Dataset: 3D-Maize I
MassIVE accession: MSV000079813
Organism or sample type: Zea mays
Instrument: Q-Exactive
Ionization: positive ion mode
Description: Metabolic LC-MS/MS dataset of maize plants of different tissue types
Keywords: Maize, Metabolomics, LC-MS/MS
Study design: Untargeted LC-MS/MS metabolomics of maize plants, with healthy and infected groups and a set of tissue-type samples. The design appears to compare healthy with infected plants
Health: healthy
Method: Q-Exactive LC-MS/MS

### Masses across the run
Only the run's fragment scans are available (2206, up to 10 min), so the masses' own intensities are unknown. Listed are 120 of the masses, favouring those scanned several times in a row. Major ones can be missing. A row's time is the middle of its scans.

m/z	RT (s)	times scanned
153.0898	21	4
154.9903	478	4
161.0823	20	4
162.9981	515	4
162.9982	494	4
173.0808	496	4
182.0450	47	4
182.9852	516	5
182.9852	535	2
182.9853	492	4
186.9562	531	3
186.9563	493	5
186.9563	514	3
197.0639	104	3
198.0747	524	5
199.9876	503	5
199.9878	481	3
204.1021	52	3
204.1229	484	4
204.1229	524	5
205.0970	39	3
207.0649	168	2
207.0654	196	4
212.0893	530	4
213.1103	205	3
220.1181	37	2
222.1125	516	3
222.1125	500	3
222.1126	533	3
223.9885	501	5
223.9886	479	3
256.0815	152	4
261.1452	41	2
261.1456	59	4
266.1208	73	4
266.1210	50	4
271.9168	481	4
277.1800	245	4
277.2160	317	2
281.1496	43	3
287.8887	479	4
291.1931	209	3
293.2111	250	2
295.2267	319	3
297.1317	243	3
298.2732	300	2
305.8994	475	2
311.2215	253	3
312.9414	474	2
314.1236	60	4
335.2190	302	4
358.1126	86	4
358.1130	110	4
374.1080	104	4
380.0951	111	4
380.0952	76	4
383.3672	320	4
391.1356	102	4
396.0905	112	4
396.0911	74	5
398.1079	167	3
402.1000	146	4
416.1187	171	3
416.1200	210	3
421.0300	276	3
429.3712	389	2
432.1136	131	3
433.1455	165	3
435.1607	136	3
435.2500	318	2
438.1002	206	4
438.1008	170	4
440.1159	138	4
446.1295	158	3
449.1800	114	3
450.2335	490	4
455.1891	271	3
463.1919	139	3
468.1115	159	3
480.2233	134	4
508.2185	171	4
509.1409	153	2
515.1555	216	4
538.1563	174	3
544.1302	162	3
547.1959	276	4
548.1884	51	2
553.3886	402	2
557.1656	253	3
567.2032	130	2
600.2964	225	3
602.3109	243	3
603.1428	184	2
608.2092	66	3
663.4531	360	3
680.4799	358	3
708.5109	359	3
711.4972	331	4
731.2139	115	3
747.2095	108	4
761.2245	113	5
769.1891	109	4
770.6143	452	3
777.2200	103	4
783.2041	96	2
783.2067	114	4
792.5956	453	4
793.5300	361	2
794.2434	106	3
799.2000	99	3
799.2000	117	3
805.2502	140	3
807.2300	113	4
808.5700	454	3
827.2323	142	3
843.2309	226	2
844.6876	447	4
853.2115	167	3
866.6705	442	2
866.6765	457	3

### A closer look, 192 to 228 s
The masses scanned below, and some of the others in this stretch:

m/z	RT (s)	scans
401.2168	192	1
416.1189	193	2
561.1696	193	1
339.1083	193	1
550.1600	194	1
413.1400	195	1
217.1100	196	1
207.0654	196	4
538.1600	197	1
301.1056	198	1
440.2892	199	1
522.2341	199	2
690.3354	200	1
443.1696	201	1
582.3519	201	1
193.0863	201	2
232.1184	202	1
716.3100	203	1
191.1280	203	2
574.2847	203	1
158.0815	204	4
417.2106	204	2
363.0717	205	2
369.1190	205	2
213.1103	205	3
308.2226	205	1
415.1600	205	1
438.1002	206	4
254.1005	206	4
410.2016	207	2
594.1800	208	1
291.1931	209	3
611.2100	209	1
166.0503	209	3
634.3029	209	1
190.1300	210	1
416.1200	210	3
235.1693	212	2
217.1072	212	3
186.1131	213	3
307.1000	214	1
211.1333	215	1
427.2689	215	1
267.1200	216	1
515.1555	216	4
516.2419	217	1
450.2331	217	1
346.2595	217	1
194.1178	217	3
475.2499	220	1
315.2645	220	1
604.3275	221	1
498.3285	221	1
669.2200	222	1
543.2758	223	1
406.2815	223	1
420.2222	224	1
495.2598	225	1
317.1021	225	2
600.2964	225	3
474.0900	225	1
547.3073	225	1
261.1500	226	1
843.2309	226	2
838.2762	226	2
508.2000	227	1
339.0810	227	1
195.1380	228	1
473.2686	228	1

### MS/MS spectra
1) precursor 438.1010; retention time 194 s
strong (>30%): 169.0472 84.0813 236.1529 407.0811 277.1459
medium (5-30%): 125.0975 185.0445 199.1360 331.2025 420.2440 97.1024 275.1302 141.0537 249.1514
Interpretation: Likely formula C17H21NO11 ([M+Na]+, ion C17H21NNaO11+). Another ion of the same compound would help confirm this. (p = 0.84).
Fragment ions:
  m/z 84.0813 C5H10N+
  m/z 97.1024 C7H13+
  m/z 125.0975 C8H13O+
  m/z 141.0537 C5H10NaO3+
  m/z 169.0472 C6H10NaO4+
  m/z 185.0445 C8H9O5+

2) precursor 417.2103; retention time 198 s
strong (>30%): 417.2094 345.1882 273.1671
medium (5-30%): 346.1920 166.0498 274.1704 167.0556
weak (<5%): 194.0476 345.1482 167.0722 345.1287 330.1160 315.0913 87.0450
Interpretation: Best ion formula, uncertain: C18H34NaO9+. Another ion of the same compound would help confirm this. (p = 0.71).
Fragment ions:
  m/z 167.0556 C5H11O6+
  m/z 273.1671 C12H26NaO5+
  m/z 345.1882 C15H30NaO7+ (loss of C3H4O2)
  m/z 417.2094 C18H34NaO9+ precursor

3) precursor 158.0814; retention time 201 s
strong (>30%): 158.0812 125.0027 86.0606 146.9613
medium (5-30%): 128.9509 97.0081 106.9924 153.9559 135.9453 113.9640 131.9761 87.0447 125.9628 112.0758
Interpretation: Composition C7H12NO3+; not identified further. Another ion of the same compound would help confirm this. Some main peaks are unassigned, so the spectrum may be mixed.

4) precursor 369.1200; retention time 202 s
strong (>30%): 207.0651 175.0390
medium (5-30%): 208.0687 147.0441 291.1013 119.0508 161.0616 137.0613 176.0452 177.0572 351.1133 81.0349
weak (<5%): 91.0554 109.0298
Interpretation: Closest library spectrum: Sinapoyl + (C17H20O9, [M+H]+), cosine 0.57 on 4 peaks; too weak to name it.

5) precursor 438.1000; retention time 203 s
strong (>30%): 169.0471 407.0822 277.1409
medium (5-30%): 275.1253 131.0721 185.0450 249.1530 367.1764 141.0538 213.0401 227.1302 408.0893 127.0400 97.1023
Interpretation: Fragments with one fitting formula: 127.0400 C6H7O3+, 97.1023 C7H13+.

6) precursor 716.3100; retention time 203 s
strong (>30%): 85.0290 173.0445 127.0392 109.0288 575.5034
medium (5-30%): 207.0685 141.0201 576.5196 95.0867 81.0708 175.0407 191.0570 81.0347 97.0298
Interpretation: Fragments with one fitting formula: 95.0867 C7H11+, 85.0290 C4H5O2+, 81.0708 C6H9+, 81.0347 C5H5O+.

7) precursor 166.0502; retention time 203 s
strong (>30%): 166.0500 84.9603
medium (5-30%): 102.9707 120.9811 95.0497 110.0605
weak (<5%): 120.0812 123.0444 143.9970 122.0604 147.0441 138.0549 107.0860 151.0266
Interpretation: Composition C8H8NO3+; not identified further. Possibly formed in the source.

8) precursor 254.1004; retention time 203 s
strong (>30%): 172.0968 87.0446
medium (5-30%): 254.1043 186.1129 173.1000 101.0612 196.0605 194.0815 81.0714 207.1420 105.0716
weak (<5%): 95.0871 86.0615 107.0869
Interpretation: [M+Na]+ of C10H17NO5; best candidate, uncertain: 2-[acetyl(2-acetyloxyethyl)amino]ethyl acetate, CC(=O)OCCN(CCOC(C)=O)C(C)=O. (p = 0.61).
Candidates for C10H17NO5 [M+Na]+, with the chance of each:
  2-[acetyl(2-acetyloxyethyl)amino]ethyl acetate, CC(=O)OCCN(CCOC(C)=O)C(C)=O 0.61
  something else 0.39
Fragment ions:
  m/z 87.0446 C4H7O2+
  m/z 172.0968 C8H14NO3+ (loss of C2H3NaO2)
  m/z 186.1129 C9H16NO3+ (loss of CHNaO2)
  m/z 194.0815 C10H12NO3+

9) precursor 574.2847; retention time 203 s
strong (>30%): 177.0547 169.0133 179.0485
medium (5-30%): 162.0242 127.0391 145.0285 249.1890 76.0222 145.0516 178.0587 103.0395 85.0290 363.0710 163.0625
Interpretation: Fragments with one fitting formula: 103.0395 C4H7O3+, 85.0290 C4H5O2+.

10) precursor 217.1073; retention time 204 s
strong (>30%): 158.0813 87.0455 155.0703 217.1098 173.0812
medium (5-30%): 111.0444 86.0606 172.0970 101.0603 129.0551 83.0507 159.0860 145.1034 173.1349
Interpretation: [M+Na]+ of C9H14N4O; best candidate, uncertain: Azimexon, CC(C)(N1CC1C#N)N1CC1C(N)=O. This spectrum alone may not be enough to confirm it. (p = 0.54).
Candidates for C9H14N4O [M+Na]+, with the chance of each:
  Azimexon, CC(C)(N1CC1C#N)N1CC1C(N)=O 0.54
  something else 0.46
Fragment ions:
  m/z 86.0606 C4H8NO+
  m/z 129.0551 C7H8NNa+•
  m/z 158.0813 C8H11N2Na+•
  m/z 173.0812 C7H10N4Na+ (loss of C2H4O)

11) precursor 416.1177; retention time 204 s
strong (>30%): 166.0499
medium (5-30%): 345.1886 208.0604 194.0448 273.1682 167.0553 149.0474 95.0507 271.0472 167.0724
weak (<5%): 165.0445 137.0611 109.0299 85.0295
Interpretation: Best ion formula, uncertain: C17H22NO11+. A better scan would help confirm this. (p = 0.61).
Fragment ions:
  m/z 137.0611 C8H9O2+
  m/z 166.0499 C8H8NO3+
  m/z 194.0448 C9H8NO4+
  m/z 208.0604 C10H10NO4+
  m/z 271.0472 C11H11O8+

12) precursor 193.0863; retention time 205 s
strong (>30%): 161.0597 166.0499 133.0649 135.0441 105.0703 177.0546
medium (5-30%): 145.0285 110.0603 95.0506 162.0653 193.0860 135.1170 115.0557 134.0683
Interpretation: Best ion formula, uncertain: C11H13O3+. This spectrum alone may not be enough to confirm it. (p = 0.56).
Candidates for C11H14O4 [M+H-H2O]+, with the chance of each:
  Sinapyl alcohol, COc1cc(C=CCO)cc(OC)c1O 0.20
  something else 0.80
Fragment ions:
  m/z 105.0703 C8H9+ (loss of C3H4O3)
  m/z 133.0649 C9H9O+ (loss of C2H4O2)
  m/z 135.0441 C8H7O2+ (loss of C3H6O)
  m/z 145.0285 C9H5O2+
  m/z 161.0597 C10H9O2+ (loss of CH4O)
  m/z 177.0546 C10H9O3+ (loss of CH4)
  m/z 193.0860 C11H13O3+ precursor

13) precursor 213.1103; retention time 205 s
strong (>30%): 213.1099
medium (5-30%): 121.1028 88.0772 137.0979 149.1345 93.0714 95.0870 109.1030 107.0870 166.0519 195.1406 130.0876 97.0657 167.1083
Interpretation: Best ion formula, uncertain: C9H18NaO4+. Another ion of the same compound would help confirm this.

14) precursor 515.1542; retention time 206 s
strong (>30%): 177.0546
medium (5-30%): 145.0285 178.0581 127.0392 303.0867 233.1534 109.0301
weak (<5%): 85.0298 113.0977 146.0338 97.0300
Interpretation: Likely formula C26H26O11 ([M+H]+, ion C26H27O11+). (p = 0.71). Class: Cinnamic acids and derivatives.
Candidates for C26H28O12 [M+H-H2O]+, with the chance of each:
  COc1cc(C=CC(=O)OC2C(O)C(O)C(O)C(OC(=O)C=Cc3ccc(O)c(OC)c3)C2O)ccc1O 0.09
  COc1cc(C=CC(=O)OC2C(O)C(O)C(OC(=O)C=Cc3ccc(O)c(OC)c3)C(O)C2O)ccc1O 0.06
  something else 0.85
Fragment ions:
  m/z 127.0392 C6H7O3+
  m/z 145.0285 C9H5O2+
  m/z 177.0546 C10H9O3+
  m/z 233.1534 C15H21O2+
  m/z 303.0867 C16H15O6+

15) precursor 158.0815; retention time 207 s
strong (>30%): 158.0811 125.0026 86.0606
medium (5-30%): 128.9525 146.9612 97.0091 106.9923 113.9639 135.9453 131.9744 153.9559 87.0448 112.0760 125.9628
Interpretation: Composition C7H12NO3+; not identified further. Another ion of the same compound would help confirm this. Some main peaks are unassigned, so the spectrum may be mixed.

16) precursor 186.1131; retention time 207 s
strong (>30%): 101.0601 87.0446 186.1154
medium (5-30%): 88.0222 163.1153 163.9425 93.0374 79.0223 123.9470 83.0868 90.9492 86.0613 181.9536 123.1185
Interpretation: Best ion formula, uncertain: C9H16NO3+. (p = 0.78).
Fragment ions:
  m/z 83.0868 C6H11+
  m/z 86.0613 C4H8NO+
  m/z 87.0446 C4H7O2+ (loss of C5H9NO)
  m/z 101.0601 C5H9O2+ (loss of C4H7NO)
  m/z 186.1154 C9H16NO3+ precursor

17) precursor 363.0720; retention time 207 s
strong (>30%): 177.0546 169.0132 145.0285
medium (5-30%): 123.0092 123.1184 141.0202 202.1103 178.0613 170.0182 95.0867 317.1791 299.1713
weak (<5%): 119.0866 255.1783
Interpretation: Best ion formula, uncertain: C17H15O9+. Possibly formed in the source. (p = 0.81).
Fragment ions:
  m/z 119.0866 C9H11+
  m/z 145.0285 C9H5O2+
  m/z 169.0132 C7H5O5+
  m/z 177.0546 C10H9O3+

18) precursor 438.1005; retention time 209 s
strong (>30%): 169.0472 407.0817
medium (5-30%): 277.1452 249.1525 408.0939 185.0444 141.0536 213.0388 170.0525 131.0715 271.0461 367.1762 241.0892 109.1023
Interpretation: Fragments with one fitting formula: 131.0715 C6H11O3+, 109.1023 C8H13+.

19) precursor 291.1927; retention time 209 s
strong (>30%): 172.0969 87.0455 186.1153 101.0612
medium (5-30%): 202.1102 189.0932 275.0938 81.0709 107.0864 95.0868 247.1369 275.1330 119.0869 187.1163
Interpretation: Fragments with one fitting formula: 107.0864 C8H11+, 95.0868 C7H11+, 81.0709 C6H9+.

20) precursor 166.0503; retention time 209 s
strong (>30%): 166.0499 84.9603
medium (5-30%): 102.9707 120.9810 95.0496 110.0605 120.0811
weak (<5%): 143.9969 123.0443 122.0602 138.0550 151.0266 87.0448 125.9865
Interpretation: Probably not a sample metabolite as such: calcium adduct ion, CaC2H12N3O3+. (p = 0.59)

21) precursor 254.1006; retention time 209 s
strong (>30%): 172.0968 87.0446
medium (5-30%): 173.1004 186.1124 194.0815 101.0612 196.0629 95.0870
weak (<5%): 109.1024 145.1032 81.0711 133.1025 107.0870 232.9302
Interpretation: [M+Na]+ of C10H17NO5; best candidate, uncertain: 2-[acetyl(2-acetyloxyethyl)amino]ethyl acetate, CC(=O)OCCN(CCOC(C)=O)C(C)=O. (p = 0.62).
Candidates for C10H17NO5 [M+Na]+, with the chance of each:
  2-[acetyl(2-acetyloxyethyl)amino]ethyl acetate, CC(=O)OCCN(CCOC(C)=O)C(C)=O 0.62
  something else 0.38
Fragment ions:
  m/z 87.0446 C4H7O2+
  m/z 109.1024 C8H13+
  m/z 172.0968 C8H14NO3+ (loss of C2H3NaO2)
  m/z 186.1124 C9H16NO3+ (loss of CHNaO2)
  m/z 194.0815 C10H12NO3+

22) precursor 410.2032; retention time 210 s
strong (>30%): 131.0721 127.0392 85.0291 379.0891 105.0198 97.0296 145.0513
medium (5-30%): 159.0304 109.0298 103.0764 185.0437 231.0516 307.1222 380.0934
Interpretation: Fragments with one fitting formula: 103.0764 C5H11O2+, 97.0296 C5H5O2+, 85.0291 C4H5O2+.

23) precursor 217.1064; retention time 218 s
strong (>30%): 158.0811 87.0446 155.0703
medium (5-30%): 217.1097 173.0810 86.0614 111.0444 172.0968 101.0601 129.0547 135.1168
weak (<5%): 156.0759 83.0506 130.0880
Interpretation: Best ion formula, uncertain: C9H14N4NaO+. This spectrum alone may not be enough to confirm it.

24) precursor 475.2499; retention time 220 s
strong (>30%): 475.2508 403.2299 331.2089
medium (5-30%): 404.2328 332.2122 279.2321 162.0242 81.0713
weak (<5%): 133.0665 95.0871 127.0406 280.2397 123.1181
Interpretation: Best ion formula, uncertain: C21H40NaO10+. (p = 0.56).
Candidates for C21H40O10 [M+Na]+, with the chance of each:
  CCCCCC(=O)OCCOCCOCCOCCOCCOCCOCCC(=O)O 0.10
  C=CC(=O)OCCOCCOCCOCCOCCOCCOCCOCCOCC 0.04
  something else 0.86
Fragment ions:
  m/z 331.2089 C15H32NaO6+
  m/z 403.2299 C18H36NaO8+ (loss of C3H4O2)
  m/z 475.2508 C21H40NaO10+ precursor

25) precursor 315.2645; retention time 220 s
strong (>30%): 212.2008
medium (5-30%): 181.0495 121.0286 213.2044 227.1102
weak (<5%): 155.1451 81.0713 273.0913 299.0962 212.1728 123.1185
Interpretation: Ranked ion formulas (unconfirmed): C17H35N2O3+ 0.43.

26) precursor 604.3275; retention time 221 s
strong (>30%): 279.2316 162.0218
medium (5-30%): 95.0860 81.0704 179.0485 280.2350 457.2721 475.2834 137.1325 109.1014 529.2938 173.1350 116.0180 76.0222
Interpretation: Fragments with one fitting formula: 137.1325 C10H17+, 109.1014 C8H13+, 95.0860 C7H11+, 81.0704 C6H9+.

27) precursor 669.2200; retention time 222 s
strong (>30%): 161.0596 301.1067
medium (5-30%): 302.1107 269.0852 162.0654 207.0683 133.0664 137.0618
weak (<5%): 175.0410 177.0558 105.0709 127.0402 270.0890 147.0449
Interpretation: Best ion formula, uncertain: C34H37O14+. (p = 0.51).
Fragment ions:
  m/z 161.0596 C10H9O2+
  m/z 301.1067 C17H17O5+

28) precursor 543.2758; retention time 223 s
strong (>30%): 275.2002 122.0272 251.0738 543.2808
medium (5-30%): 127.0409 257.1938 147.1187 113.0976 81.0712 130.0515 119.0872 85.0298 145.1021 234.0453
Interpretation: Fragments with one fitting formula: 145.1021 C11H13+.

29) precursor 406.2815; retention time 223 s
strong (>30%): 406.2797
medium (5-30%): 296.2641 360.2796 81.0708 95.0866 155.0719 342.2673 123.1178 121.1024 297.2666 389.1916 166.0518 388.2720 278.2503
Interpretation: Mass differences fit H2O to 388.2720, CH2O2 + H2O to 342.2673. Fragments with one fitting formula: 123.1178 C9H15+, 121.1024 C9H13+, 95.0866 C7H11+, 81.0708 C6H9+.

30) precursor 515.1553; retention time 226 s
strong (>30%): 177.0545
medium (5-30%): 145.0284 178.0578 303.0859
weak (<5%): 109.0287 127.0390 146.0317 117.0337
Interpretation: Likely formula C26H26O11 ([M+H]+, ion C26H27O11+). (p = 0.71). Class: Cinnamic acids and derivatives.
Candidates for C26H28O12 [M+H-H2O]+, with the chance of each:
  COc1cc(C=CC(=O)OC2C(O)C(O)C(O)C(OC(=O)C=Cc3ccc(O)c(OC)c3)C2O)ccc1O 0.09
  COc1cc(C=CC(=O)OC2C(O)C(O)C(OC(=O)C=Cc3ccc(O)c(OC)c3)C(O)C2O)ccc1O 0.06
  something else 0.85
Fragment ions:
  m/z 145.0284 C9H5O2+
  m/z 177.0545 C10H9O3+
  m/z 303.0859 C16H15O6+

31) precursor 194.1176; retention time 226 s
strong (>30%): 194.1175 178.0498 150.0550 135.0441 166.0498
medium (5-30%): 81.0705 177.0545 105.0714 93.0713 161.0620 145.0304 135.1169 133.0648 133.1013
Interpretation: Best ion formula, uncertain: C11H16NO2+.

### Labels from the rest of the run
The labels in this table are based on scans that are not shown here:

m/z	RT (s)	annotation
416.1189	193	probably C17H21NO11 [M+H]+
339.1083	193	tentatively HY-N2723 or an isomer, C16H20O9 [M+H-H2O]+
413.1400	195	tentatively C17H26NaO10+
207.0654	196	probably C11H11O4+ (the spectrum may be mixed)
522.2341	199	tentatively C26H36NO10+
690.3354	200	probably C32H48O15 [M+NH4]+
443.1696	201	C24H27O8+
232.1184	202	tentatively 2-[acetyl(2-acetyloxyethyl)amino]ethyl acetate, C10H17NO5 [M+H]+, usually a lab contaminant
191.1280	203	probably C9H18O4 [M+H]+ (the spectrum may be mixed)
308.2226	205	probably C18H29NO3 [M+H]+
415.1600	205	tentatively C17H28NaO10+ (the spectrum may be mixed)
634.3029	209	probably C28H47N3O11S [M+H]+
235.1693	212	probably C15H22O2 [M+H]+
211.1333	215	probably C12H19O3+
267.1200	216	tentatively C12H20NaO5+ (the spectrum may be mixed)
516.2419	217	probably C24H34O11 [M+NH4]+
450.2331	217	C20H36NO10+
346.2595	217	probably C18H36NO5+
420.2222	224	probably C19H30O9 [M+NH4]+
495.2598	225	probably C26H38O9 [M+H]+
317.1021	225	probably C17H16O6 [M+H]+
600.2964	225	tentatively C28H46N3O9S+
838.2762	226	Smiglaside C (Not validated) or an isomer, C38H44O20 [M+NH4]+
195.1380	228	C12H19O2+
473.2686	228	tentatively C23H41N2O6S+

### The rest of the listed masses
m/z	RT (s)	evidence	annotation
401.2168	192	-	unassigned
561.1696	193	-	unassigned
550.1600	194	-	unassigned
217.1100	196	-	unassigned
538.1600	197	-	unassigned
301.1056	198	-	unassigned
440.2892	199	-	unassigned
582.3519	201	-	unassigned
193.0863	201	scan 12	tentatively C11H13O3+
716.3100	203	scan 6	unassigned
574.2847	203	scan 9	unassigned
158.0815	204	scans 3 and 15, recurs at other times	probably C7H12NO3+ (the spectrum may be mixed) (perhaps background, or a peak's tail)
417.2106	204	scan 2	tentatively C18H34NaO9+
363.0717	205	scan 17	tentatively C17H15O9+
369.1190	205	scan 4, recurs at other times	unassigned (perhaps background, or a peak's tail)
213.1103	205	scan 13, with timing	probably [M+Na]+ of the molecule that gives 191.1280 (C9H18O4)
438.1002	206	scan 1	probably C17H21NO11 [M+Na]+
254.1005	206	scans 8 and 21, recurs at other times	tentatively 2-[acetyl(2-acetyloxyethyl)amino]ethyl acetate, C10H17NO5 [M+Na]+, usually a lab contaminant (perhaps background, or a peak's tail)
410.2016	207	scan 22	unassigned
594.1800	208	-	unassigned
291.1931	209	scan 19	unassigned
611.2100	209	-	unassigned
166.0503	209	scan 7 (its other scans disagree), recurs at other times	probably C8H8NO3+ (perhaps background, or a peak's tail)
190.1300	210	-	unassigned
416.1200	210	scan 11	tentatively C17H22NO11+
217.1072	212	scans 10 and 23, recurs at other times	tentatively Azimexon, C9H14N4O [M+Na]+ (perhaps background, or a peak's tail)
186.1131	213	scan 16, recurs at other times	tentatively C9H16NO3+ (perhaps background, or a peak's tail)
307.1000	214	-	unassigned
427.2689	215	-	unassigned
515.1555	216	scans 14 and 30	probably C26H26O11 [M+H]+
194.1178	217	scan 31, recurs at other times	tentatively C11H16NO2+ (perhaps background, or a peak's tail)
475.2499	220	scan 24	tentatively C21H40NaO10+
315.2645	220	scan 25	unassigned
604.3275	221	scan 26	unassigned
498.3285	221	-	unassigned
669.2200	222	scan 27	tentatively C34H37O14+
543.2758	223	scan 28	unassigned
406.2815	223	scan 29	unassigned
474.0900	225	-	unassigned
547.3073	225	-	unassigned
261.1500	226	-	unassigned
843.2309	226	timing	probably [M+Na]+ of the molecule that gives 838.2762 (Smiglaside C (Not validated) or an isomer)
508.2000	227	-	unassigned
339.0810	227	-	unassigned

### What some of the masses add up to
- At 203 s, 2 masses probably come from one molecule, C9H18O4: 191.1280 [M+H]+ and 213.1103 [M+Na]+.
- At 226 s, 2 masses probably come from one molecule, Smiglaside C (Not validated) or an isomer (C38H44O20): 838.2762 [M+NH4]+ and 843.2309 [M+Na]+.